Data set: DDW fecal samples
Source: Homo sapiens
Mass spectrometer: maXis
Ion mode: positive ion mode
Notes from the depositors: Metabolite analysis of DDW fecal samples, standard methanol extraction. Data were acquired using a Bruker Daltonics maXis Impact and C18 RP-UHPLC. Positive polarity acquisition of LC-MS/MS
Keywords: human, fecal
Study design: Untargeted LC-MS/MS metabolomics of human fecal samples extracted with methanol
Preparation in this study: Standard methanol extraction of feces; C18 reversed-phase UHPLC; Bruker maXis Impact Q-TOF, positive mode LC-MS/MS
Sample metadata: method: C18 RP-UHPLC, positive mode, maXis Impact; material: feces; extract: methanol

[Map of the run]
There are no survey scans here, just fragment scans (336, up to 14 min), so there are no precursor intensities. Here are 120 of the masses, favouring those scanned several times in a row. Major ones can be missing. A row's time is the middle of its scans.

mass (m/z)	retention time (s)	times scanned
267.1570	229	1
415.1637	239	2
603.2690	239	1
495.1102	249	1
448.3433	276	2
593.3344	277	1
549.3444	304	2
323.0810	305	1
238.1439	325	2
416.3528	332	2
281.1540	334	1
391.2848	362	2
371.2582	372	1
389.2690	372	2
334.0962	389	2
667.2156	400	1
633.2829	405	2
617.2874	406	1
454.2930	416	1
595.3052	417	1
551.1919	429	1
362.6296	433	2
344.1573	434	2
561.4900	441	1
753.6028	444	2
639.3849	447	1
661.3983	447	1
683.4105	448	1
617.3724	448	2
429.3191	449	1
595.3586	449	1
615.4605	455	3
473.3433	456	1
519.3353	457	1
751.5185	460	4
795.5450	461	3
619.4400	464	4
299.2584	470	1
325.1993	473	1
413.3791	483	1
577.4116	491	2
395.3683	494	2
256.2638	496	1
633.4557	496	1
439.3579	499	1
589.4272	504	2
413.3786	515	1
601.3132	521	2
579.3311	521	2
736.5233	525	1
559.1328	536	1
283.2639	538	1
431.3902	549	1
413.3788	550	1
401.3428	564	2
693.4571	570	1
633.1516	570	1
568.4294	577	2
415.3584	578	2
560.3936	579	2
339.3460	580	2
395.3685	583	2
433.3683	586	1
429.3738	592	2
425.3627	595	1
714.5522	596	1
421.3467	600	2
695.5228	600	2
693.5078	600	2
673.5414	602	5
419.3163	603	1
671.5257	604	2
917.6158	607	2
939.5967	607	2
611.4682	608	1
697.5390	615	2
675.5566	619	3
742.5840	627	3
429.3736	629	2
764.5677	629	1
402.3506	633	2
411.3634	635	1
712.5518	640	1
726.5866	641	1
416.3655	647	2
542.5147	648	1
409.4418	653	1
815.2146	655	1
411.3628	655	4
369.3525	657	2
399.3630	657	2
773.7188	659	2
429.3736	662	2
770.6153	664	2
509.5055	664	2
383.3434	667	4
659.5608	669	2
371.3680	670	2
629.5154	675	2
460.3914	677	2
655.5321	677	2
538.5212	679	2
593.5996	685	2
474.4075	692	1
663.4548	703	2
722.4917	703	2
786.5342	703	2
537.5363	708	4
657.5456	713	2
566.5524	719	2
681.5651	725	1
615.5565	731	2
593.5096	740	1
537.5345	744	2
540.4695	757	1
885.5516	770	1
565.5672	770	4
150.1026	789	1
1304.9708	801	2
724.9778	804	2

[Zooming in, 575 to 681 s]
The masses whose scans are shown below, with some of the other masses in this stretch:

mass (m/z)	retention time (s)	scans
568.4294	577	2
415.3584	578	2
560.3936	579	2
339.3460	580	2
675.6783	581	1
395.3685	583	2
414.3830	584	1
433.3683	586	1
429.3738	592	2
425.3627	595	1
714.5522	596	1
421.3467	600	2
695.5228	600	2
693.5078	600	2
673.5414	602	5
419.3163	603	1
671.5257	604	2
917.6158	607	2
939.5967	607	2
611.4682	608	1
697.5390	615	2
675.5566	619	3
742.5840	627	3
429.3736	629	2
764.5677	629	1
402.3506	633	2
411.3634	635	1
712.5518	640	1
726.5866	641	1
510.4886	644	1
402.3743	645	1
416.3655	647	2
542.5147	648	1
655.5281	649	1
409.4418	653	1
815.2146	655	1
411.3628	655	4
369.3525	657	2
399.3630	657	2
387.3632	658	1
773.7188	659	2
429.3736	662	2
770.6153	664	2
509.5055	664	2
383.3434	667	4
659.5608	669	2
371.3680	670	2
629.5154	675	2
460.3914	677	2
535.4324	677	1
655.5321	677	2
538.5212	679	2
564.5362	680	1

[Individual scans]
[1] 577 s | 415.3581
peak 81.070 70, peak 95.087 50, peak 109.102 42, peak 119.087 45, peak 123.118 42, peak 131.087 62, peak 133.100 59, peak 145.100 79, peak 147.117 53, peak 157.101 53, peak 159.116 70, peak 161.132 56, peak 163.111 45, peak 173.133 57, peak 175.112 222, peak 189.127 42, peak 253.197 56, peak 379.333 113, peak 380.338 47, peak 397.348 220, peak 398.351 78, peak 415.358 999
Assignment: Ion formula C28H47O2+; adduct and structure open. (p = 0.96). Likely class: Steroids and steroid derivatives. This scan alone may not settle the call.
Possible structures for C28H46O2 [M+H]+ (probability): 11% CC(C)=C(C)CCC(C)C1C(O)CC2C3CC=C4CC(O)CCC4(C)C3CCC21C; 4% C=C1C(O)CC(=CC=C2CCCC3(C)C2CCC3C(C)CCCC(C)(C)C)CC1O; 4% CC(C)CCCC(C)C1CCC2C3=CC=C4CC(O)C(C)C(O)C4(C)C3CCC21C; 81% something else
Peak formulas, by exact mass: 81.070: C6H9+; 145.100: C11H13+; 147.117: C11H15+; 157.101: C12H13+; 159.116: C12H15+; 161.132: C12H17+; 163.111: C11H15O+; 173.133: C13H17+; 175.112: C12H15O+; 189.127: C13H17O+; 397.348: C28H45O+ loss of H2O; 415.358: C28H47O2+ (precursor)

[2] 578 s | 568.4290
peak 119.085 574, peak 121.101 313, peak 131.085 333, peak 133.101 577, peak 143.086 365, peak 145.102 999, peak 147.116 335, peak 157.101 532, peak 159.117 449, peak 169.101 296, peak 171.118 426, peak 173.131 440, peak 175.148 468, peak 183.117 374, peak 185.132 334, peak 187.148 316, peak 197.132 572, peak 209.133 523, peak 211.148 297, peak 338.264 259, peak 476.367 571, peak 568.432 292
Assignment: By mass alone: 171.118 C13H15+, 169.101 C13H13+, 159.117 C12H15+, 157.101 C12H13+, 147.116 C11H15+, 145.102 C11H13+, 143.086 C11H11+, 133.101 C10H13+, 131.085 C10H11+, 121.101 C9H13+, 119.085 C9H11+. Tentative formulas, best first: C36H59NO2P+, score 0.09.

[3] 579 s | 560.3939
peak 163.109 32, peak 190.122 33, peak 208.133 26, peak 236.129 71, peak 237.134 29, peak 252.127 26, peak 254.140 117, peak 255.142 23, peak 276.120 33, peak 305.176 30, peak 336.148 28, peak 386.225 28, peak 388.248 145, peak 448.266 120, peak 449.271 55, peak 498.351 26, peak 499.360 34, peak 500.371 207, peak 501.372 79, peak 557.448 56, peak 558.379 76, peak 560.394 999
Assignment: C31H55NNaO6+; most likely C31H55NO6 as [M+Na]+. No structure assigned. (p = 0.82).
Peak formulas, by exact mass: 163.109: C9H16NaO+; 190.122: C12H16NO+; 208.133: C12H18NO2+; 236.129: C13H18NO3+; 254.140: C13H20NO4+; 276.120: C13H19NNaO4+; 305.176: C18H25O4+; 448.266: C23H39NNaO6+; 499.360: C29H50NNaO4+•; 500.371: C29H51NNaO4+ loss of C2H4O2; 560.394: C31H55NNaO6+ (precursor)

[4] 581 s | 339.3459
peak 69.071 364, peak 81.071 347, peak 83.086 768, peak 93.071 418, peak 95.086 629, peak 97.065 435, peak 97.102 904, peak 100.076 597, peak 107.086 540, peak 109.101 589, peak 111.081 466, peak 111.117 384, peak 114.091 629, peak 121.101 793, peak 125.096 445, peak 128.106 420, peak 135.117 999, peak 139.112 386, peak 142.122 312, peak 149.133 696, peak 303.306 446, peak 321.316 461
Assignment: By mass alone: 139.112 C9H15O+, 135.117 C10H15+, 121.101 C9H13+, 111.117 C8H15+, 111.081 C7H11O+, 109.101 C8H13+, 107.086 C8H11+, 100.076 C5H10NO+, 97.102 C7H13+, 97.065 C6H9O+, 95.086 C7H11+, 93.071 C7H9+, 83.086 C6H11+.

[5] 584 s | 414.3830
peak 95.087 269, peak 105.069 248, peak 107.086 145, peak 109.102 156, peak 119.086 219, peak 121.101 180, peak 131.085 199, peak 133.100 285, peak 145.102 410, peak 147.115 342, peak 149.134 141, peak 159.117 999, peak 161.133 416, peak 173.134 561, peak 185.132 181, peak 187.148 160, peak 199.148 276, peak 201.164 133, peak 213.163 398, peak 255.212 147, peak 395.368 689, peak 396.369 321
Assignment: Ion formula probably C29H49O+. The selected precursor is its M+1 isotope peak. (p = 0.77)

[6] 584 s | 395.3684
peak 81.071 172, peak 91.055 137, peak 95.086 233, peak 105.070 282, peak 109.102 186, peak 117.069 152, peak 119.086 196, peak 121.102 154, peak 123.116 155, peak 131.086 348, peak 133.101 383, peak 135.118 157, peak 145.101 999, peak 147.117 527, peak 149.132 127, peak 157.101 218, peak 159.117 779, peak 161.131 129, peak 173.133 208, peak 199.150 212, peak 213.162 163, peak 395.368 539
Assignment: Ion formula probably C29H47+. (p = 0.88).
Possible structures (probability): 19% Ikshusterol, CCC(CCC(C)C1CCC2C3C(O)C=C4CC(O)CCC4(C)C3CCC12C)C(C)C as [M+H-2H2O]+; 4% Stigmast-4-ene-3,6-diol, CCC(CCC(C)C1CCC2C3CC(O)C4=CC(O)CCC4(C)C3CCC12C)C(C)C as [M+H-2H2O]+; 4% CCC(CCC(C)C1CCC2C3C=CC4=CC=CCC4(C)C3CCC12C)C(C)C as [M+H]+; 73% something else
Peak formulas, by exact mass: 81.071: C6H9+; 91.055: C7H7+; 95.086: C7H11+; 105.070: C8H9+; 109.102: C8H13+; 119.086: C9H11+; 123.116: C9H15+; 131.086: C10H11+; 133.101: C10H13+; 135.118: C10H15+; 145.101: C11H13+; 147.117: C11H15+; 149.132: C11H17+; 157.101: C12H13+; 159.117: C12H15+; 173.133: C13H17+; 395.368: C29H47+ (precursor)

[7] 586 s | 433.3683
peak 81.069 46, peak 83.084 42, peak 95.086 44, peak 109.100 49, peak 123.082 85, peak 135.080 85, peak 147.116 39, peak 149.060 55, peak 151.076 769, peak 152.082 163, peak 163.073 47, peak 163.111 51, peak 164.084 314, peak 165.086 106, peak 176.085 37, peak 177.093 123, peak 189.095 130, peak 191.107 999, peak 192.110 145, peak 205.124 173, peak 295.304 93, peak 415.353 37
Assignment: Ion formula probably C28H49O3+. (p = 0.62).
Possible structures for C28H48O3 [M+H]+ (probability): 10% 13'-Hydroxy-gamma-tocopherol, Cc1c(O)cc2c(c1C)OC(C)(CCCC(C)CCCC(C)CCCC(C)CO)CC2; 3% Cc1c(O)cc2c(c1C)OC(C)(CCCC(C)CCCC(C)CCCC(C)C)C(O)C2 (in silico); 3% Cc1cc(O)c(C)c2c1OC(C)(CCCC(C)CCCC(C)CCCC(C)CO)CC2 (in silico); 84% something else
Peak formulas, by exact mass: 81.069: C6H9+; 95.086: C7H11+; 135.080: C9H11O+; 149.060: C9H9O2+; 151.076: C9H11O2+; 163.111: C11H15O+; 164.084: C10H12O2+•; 191.107: C12H15O2+

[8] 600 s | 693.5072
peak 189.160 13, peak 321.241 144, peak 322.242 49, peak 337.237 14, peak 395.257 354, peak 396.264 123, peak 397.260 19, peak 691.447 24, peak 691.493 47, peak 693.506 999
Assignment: Ion formula probably C42H70NaO6+. (p = 0.65).
Peak formulas, by exact mass: 337.237: C20H33O4+; 693.506: C42H70NaO6+ (precursor)

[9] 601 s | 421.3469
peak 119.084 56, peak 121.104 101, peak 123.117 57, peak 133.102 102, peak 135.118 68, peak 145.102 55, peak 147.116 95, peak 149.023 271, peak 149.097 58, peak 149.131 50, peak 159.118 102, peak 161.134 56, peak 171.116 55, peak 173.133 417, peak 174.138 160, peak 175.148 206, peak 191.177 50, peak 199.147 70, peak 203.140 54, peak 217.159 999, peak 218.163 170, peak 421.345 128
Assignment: Tentative formulas, best first: C30H45O+, score 0.72. If C30H45O+: fragments: 217.159 C15H21O+, 199.147 C15H19+, 175.148 C13H19+, 173.133 C13H17+, 147.116 C11H15+, 145.102 C11H13+, 123.117 C9H15+.

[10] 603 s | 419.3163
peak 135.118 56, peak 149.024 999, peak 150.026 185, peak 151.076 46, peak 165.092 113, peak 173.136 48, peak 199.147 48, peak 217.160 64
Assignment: C26H43O4+; most likely C26H42O4 as [M+H]+. No structure assigned. (p = 0.70).
Possible structures for C26H42O4 [M+H]+ (probability): 17% Diisononyl phthalate, CC(C)CCCCCCOC(=O)c1ccccc1C(=O)OCCCCCCC(C)C; 4% Octyl decyl phthalate, CCCCCCCCCCOC(=O)c1ccccc1C(=O)OCCCCCCCC; 79% something else
Peak formulas, by exact mass: 149.024: C8H5O3+; 151.076: C9H11O2+; 165.092: C10H13O2+; 217.160: C15H21O+

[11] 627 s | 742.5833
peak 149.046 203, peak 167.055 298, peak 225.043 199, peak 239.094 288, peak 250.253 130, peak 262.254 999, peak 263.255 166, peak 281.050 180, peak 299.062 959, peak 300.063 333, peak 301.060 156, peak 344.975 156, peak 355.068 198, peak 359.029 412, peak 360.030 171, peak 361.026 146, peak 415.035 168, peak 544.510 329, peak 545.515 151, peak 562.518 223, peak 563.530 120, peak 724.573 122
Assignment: Mass differences fit H2O to 724.573, C6H12O6 to 562.518.

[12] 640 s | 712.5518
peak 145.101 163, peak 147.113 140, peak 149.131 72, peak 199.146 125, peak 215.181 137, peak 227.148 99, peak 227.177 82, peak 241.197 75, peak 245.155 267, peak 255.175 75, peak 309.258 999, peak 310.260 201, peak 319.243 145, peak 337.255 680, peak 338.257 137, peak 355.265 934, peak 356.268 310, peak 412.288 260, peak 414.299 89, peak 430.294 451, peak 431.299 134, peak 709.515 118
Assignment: C44H74NO6+; most likely C44H73NO6 as [M+H]+. No structure assigned. This scan alone may not settle the call. (p = 0.79).
Possible structures for C44H73NO6 [M+H]+ (probability): 41% CCCCCC=CCC=CCCCCCCCC(=O)OC1CCC2(C)C(CCC3C2CC(O)C2(C)C(C(C)CCC(=O)NCC(=O)O)CCC32)C1; 59% something else
Peak formulas, by exact mass: 145.101: C11H13+; 215.181: C16H23+; 245.155: C16H21O2+; 255.175: C18H23O+; 309.258: C23H33+; 319.243: C24H31+; 355.265: C24H35O2+; 414.299: C26H40NO3+; 430.294: C26H40NO4+

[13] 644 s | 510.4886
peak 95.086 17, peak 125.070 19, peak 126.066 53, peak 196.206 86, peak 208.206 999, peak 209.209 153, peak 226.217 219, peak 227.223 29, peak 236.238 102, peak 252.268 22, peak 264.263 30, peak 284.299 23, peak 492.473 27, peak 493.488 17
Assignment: Likely the lipid Cer 32:1;O2 (C32H63NO3, [M+H]+). (p = 0.75).
Peak formulas, by exact mass: 196.206: C13H26N+; 208.206: C14H26N+; 226.217: C14H28NO+; 236.238: C16H30N+

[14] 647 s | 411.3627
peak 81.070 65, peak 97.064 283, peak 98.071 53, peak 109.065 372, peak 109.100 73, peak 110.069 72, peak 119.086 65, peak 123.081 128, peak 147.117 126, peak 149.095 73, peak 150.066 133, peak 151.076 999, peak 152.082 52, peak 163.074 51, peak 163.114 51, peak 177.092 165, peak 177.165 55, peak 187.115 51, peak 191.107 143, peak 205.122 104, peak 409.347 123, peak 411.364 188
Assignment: Ion formula C29H47O+; adduct and structure open. This scan alone may not settle the call. Much of the strong signal is not assigned to this ion.

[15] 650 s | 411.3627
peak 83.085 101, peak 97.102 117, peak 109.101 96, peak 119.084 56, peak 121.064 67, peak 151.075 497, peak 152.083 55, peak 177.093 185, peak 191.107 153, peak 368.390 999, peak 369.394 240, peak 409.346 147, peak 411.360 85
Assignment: Ion formula probably C29H47O+. This scan alone may not settle the call. Much of the strong signal is not assigned to this ion.

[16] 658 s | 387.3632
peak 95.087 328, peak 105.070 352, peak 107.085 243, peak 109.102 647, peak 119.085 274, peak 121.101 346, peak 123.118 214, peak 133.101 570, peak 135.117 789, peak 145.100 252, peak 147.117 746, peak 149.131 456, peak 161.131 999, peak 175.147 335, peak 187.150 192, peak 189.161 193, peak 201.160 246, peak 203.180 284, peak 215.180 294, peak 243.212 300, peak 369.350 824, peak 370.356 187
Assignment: C27H47O+; most likely C27H46O as [M+H]+. No structure assigned. (p = 0.93).
Possible structures for C27H46O [M+H]+ (probability): 29% Cholestan-3-One, CC(C)CCCC(C)C1CCC2C3CCC4CC(=O)CCC4(C)C3CCC12C; 5% CC(C)CCCC(C)C1CCC2C3CCC4CC(O)CCC45CC35CCC12C; 66% something else
Peak formulas, by exact mass: 105.070: C8H9+; 107.085: C8H11+; 109.102: C8H13+; 119.085: C9H11+; 121.101: C9H13+; 133.101: C10H13+; 135.117: C10H15+; 145.100: C11H13+; 147.117: C11H15+; 175.147: C13H19+; 203.180: C15H23+; 215.180: C16H23+; 243.212: C18H27+; 369.350: C27H45+ loss of H2O

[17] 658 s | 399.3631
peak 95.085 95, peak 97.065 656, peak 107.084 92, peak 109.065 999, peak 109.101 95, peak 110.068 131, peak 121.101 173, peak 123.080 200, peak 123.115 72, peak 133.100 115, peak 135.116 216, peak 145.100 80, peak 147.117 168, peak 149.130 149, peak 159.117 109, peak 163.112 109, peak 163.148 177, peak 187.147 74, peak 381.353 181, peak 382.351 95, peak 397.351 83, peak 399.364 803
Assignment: [M+H]+ of C28H46O; best candidate, uncertain: campest-4-en-3-one, CC(C)C(C)CCC(C)C1CCC2C3CCC4=CC(=O)CCC4(C)C3CCC12C. (p = 0.67).
Possible structures for C28H46O [M+H]+ (probability): 67% campest-4-en-3-one, CC(C)C(C)CCC(C)C1CCC2C3CCC4=CC(=O)CCC4(C)C3CCC12C; 3% CCC(C)CCCC(C)C1CCC2C3CCC4=CC(=O)CCC4(C)C3CCC12C; 30% something else
Peak formulas, by exact mass: 95.085: C7H11+; 97.065: C6H9O+; 109.065: C7H9O+; 109.101: C8H13+; 121.101: C9H13+; 123.080: C8H11O+; 133.100: C10H13+; 135.116: C10H15+; 145.100: C11H13+; 147.117: C11H15+; 159.117: C12H15+; 163.112: C11H15O+; 163.148: C12H19+; 381.353: C28H45+ loss of H2O; 399.364: C28H47O+ (precursor)

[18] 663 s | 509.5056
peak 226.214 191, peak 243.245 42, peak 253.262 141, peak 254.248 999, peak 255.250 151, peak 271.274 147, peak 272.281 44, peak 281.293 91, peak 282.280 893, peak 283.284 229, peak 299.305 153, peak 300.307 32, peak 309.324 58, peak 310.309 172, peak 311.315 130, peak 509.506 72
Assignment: [M+H]+ of C32H64N2O2; a weak lead is N-[2-(tetradecanoylamino)ethyl]hexadecanamide, CCCCCCCCCCCCCCCC(=O)NCCNC(=O)CCCCCCCCCCCCC or something close to it. (p = 0.50).
Peak formulas, by exact mass: 254.248: C16H32NO+; 271.274: C16H35N2O+; 282.280: C18H36NO+; 299.305: C18H39N2O+; 310.309: C20H40NO+; 509.506: C32H65N2O2+ (precursor)

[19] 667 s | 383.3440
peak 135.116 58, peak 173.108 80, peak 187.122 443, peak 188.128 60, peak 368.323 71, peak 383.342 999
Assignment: Ion formula probably C26H43N2+. This scan alone may not settle the call. (p = 0.81).
Peak formulas, by exact mass: 135.116: C10H15+; 173.108: C11H13N2+; 187.122: C12H15N2+; 383.342: C26H43N2+ (precursor)

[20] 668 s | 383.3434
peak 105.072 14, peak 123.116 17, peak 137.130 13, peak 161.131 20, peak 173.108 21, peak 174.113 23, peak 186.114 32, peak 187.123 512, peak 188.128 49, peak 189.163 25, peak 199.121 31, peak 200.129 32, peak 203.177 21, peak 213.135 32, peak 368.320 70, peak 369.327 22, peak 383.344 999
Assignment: Ion formula probably C26H43N2+. (p = 0.82).
Peak formulas, by exact mass: 173.108: C11H13N2+; 187.123: C12H15N2+; 189.163: C14H21+; 368.320: C25H40N2+•; 369.327: C25H41N2+ loss of CH2; 383.344: C26H43N2+ (precursor)

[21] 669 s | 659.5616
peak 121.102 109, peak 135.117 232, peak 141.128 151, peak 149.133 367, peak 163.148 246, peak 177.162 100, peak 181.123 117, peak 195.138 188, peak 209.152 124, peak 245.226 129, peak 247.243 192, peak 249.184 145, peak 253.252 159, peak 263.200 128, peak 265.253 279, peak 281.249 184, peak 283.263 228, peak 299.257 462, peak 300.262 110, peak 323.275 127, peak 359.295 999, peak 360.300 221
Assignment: C42H75O5+; most likely C42H74O5 as [M+H]+. No structure assigned. (p = 0.85). Likely class: Steroids and steroid derivatives.
Peak formulas, by exact mass: 121.102: C9H13+; 135.117: C10H15+; 141.128: C9H17O+; 149.133: C11H17+; 163.148: C12H19+; 181.123: C11H17O2+; 195.138: C12H19O2+; 209.152: C13H21O2+; 245.226: C18H29+; 247.243: C18H31+; 249.184: C16H25O2+; 253.252: C17H33O+; 263.200: C17H27O2+; 265.253: C18H33O+; 281.249: C18H33O2+; 283.263: C18H35O2+; 299.257: C18H35O3+; 359.295: C24H39O2+

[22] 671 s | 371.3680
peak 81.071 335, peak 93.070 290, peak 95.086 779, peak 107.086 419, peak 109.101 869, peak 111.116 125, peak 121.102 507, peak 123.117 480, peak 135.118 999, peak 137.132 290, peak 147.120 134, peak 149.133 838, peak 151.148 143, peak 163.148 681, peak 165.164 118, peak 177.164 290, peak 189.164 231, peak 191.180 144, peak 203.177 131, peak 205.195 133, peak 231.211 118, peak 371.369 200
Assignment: Ion formula C27H47+; adduct and structure open. (p = 1.00). Likely class: Steroids and steroid derivatives.
Peak formulas, by exact mass: 93.070: C7H9+; 95.086: C7H11+; 107.086: C8H11+; 109.101: C8H13+; 111.116: C8H15+; 121.102: C9H13+; 123.117: C9H15+; 135.118: C10H15+; 137.132: C10H17+; 149.133: C11H17+; 151.148: C11H19+; 163.148: C12H19+; 165.164: C12H21+; 177.164: C13H21+; 189.164: C14H21+; 191.180: C14H23+; 205.195: C15H25+; 231.211: C17H27+; 371.369: C27H47+ (precursor)

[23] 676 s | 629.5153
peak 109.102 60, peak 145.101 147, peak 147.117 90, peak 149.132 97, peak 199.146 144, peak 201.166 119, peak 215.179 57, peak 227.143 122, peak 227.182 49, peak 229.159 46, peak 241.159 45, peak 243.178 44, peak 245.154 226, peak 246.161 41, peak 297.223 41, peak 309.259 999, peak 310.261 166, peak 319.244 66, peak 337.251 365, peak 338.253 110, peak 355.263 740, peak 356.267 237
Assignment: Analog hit: a known compound | CCCCCCCCCCCCOC(=O)CCC(C)C1CCC2C3CCC4CC(O)CCC4(C)C3CC(=O)C12C | [M+H]+ | delta +70.0419 | +C4H6O. That gives C40H68O5 ([M+H]+). The link is tentative.
Peak formulas, by exact mass: 109.102: C8H13+; 145.101: C11H13+; 147.117: C11H15+; 149.132: C11H17+; 215.179: C16H23+; 227.143: C16H19O+; 229.159: C16H21O+; 241.159: C17H21O+; 245.154: C16H21O2+; 297.223: C21H29O+; 309.259: C23H33+; 319.244: C24H31+; 337.251: C24H33O+; 355.263: C24H35O2+

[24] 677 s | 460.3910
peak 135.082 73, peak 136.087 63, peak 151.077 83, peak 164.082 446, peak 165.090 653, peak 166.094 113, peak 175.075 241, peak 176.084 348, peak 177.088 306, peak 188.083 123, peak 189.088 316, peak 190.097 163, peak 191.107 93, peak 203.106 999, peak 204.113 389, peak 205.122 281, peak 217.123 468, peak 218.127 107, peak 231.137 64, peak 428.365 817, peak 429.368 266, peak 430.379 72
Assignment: Mass differences fit CH4O to 428.365. Tentative formulas, best first: C28H50N3O2+, score 0.38.

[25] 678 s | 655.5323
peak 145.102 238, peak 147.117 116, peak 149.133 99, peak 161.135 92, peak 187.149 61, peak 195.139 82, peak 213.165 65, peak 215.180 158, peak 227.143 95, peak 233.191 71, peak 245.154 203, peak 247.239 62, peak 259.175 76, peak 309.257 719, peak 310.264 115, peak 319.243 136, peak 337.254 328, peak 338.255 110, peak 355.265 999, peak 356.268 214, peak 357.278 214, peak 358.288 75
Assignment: C42H71O5+; most likely C42H70O5 as [M+H]+. No structure assigned. (p = 0.89). Likely class: Steroids and steroid derivatives. This scan alone may not settle the call.
Possible structures for C42H70O5 [M+H]+ (probability): 17% 12-keto lithocholic acid-oleic acid, CCCCCCCCC=CCCCCCCCC(=O)OC1CCC2(C)C(CCC3C2CC(=O)C2(C)C(C(C)CCC(=O)O)CCC32)C1 (in silico); 83% something else
Peak formulas, by exact mass: 145.102: C11H13+; 147.117: C11H15+; 149.133: C11H17+; 187.149: C14H19+; 213.165: C16H21+; 215.180: C16H23+; 227.143: C16H19O+; 233.191: C16H25O+; 245.154: C16H21O2+; 309.257: C23H33+; 310.264: C23H34+•; 319.243: C24H31+; 337.254: C24H33O+; 355.265: C24H35O2+; 357.278: C24H37O2+

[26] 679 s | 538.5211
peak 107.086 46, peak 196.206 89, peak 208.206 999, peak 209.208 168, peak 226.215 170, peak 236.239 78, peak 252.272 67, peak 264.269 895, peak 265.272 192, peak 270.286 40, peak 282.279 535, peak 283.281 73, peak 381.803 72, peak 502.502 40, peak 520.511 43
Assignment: ceramide; Cer 34:1;O2; C34H67NO3; [M+H]+. Sum composition; the individual chains are not resolved.
Peak formulas, by exact mass: 107.086: C8H11+; 196.206: C13H26N+; 208.206: C14H26N+; 264.269: C18H34N+; 282.279: C18H36NO+; 520.511: C34H66NO2+ loss of H2O

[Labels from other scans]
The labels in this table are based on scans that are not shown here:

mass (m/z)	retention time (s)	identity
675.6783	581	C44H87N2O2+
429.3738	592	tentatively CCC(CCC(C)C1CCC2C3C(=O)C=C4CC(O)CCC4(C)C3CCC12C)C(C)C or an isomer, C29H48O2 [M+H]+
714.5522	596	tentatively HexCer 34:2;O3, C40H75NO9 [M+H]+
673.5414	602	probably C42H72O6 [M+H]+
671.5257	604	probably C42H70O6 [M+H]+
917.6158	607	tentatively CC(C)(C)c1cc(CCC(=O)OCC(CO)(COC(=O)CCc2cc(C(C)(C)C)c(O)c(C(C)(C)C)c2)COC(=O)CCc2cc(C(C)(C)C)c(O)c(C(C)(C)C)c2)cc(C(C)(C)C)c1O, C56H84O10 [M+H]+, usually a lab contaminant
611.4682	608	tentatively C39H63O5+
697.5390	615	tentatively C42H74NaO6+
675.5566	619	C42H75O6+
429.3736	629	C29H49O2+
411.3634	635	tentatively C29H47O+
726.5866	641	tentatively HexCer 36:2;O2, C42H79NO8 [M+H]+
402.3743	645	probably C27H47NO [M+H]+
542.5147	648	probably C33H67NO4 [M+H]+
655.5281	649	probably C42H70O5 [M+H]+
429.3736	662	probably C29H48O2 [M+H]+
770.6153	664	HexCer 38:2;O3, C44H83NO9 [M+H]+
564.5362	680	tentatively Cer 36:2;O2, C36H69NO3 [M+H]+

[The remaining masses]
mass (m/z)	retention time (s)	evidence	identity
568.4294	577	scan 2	not assigned
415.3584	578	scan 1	probably C28H47O2+
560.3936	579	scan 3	probably C31H55NO6 [M+Na]+
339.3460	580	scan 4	not assigned
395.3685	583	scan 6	tentatively C29H47+
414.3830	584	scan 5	perhaps an isotope peak of C29H49O+
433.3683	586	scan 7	tentatively C28H49O3+
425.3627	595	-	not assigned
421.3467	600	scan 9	not assigned
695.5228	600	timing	probably [M+Na]+ of the molecule that gives 673.5414 (C42H72O6)
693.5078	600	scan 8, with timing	probably [M+Na]+ of the molecule that gives 671.5257 (C42H70O6)
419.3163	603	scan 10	probably C26H42O4 [M+H]+
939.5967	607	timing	probably [M+Na]+ of the molecule that gives 917.6158 (C56H84O10), usually a lab contaminant
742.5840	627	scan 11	not assigned
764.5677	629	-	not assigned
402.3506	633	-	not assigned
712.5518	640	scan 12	probably C44H73NO6 [M+H]+
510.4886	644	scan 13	likely Cer 32:1;O2, C32H63NO3 [M+H]+
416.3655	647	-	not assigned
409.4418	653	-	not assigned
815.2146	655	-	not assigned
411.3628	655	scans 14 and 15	probably C29H47O+ (the spectrum may be mixed)
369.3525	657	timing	probably [M+H-H2O]+ of the molecule that gives 387.3632 (C27H46O)
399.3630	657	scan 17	tentatively campest-4-en-3-one, C28H46O [M+H]+
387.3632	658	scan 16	probably C27H46O [M+H]+
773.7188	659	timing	probably [2M+H]+ of the molecule that gives 387.3632 (C27H46O)
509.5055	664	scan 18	tentatively N-[2-(tetradecanoylamino)ethyl]hexadecanamide or an isomer, C32H64N2O2 [M+H]+, usually a lab contaminant
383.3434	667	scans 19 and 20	tentatively C26H43N2+
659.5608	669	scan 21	probably C42H74O5 [M+H]+
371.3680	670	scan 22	C27H47+
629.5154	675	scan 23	probably C40H68O5 [M+H]+
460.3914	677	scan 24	not assigned
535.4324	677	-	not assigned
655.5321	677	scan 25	probably C42H70O5 [M+H]+
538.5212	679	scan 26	Cer 34:1;O2, C34H67NO3 [M+H]+

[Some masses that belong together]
- At 602 s, 2 masses probably come from one molecule, C42H72O6: 673.5414 [M+H]+ and 695.5228 [M+Na]+.
- At 604 s, 2 masses probably come from one molecule, C42H70O6: 671.5257 [M+H]+ and 693.5078 [M+Na]+.
- At 607 s, 2 masses probably come from one molecule, tentatively CC(C)(C)c1cc(CCC(=O)OCC(CO)(COC(=O)CCc2cc(C(C)(C)C)c(O)c(C(C)(C)C)c2)COC(=O)CCc2cc(C(C)(C)C)c(O)c(C(C)(C)C)c2)cc(C(C)(C)C)c1O (C56H84O10), usually a lab contaminant: 917.6158 [M+H]+ and 939.5967 [M+Na]+.
- At 658 s, 3 masses probably come from one molecule, C27H46O: 387.3632 [M+H]+, 369.3525 [M+H-H2O]+ and 773.7188 [2M+H]+.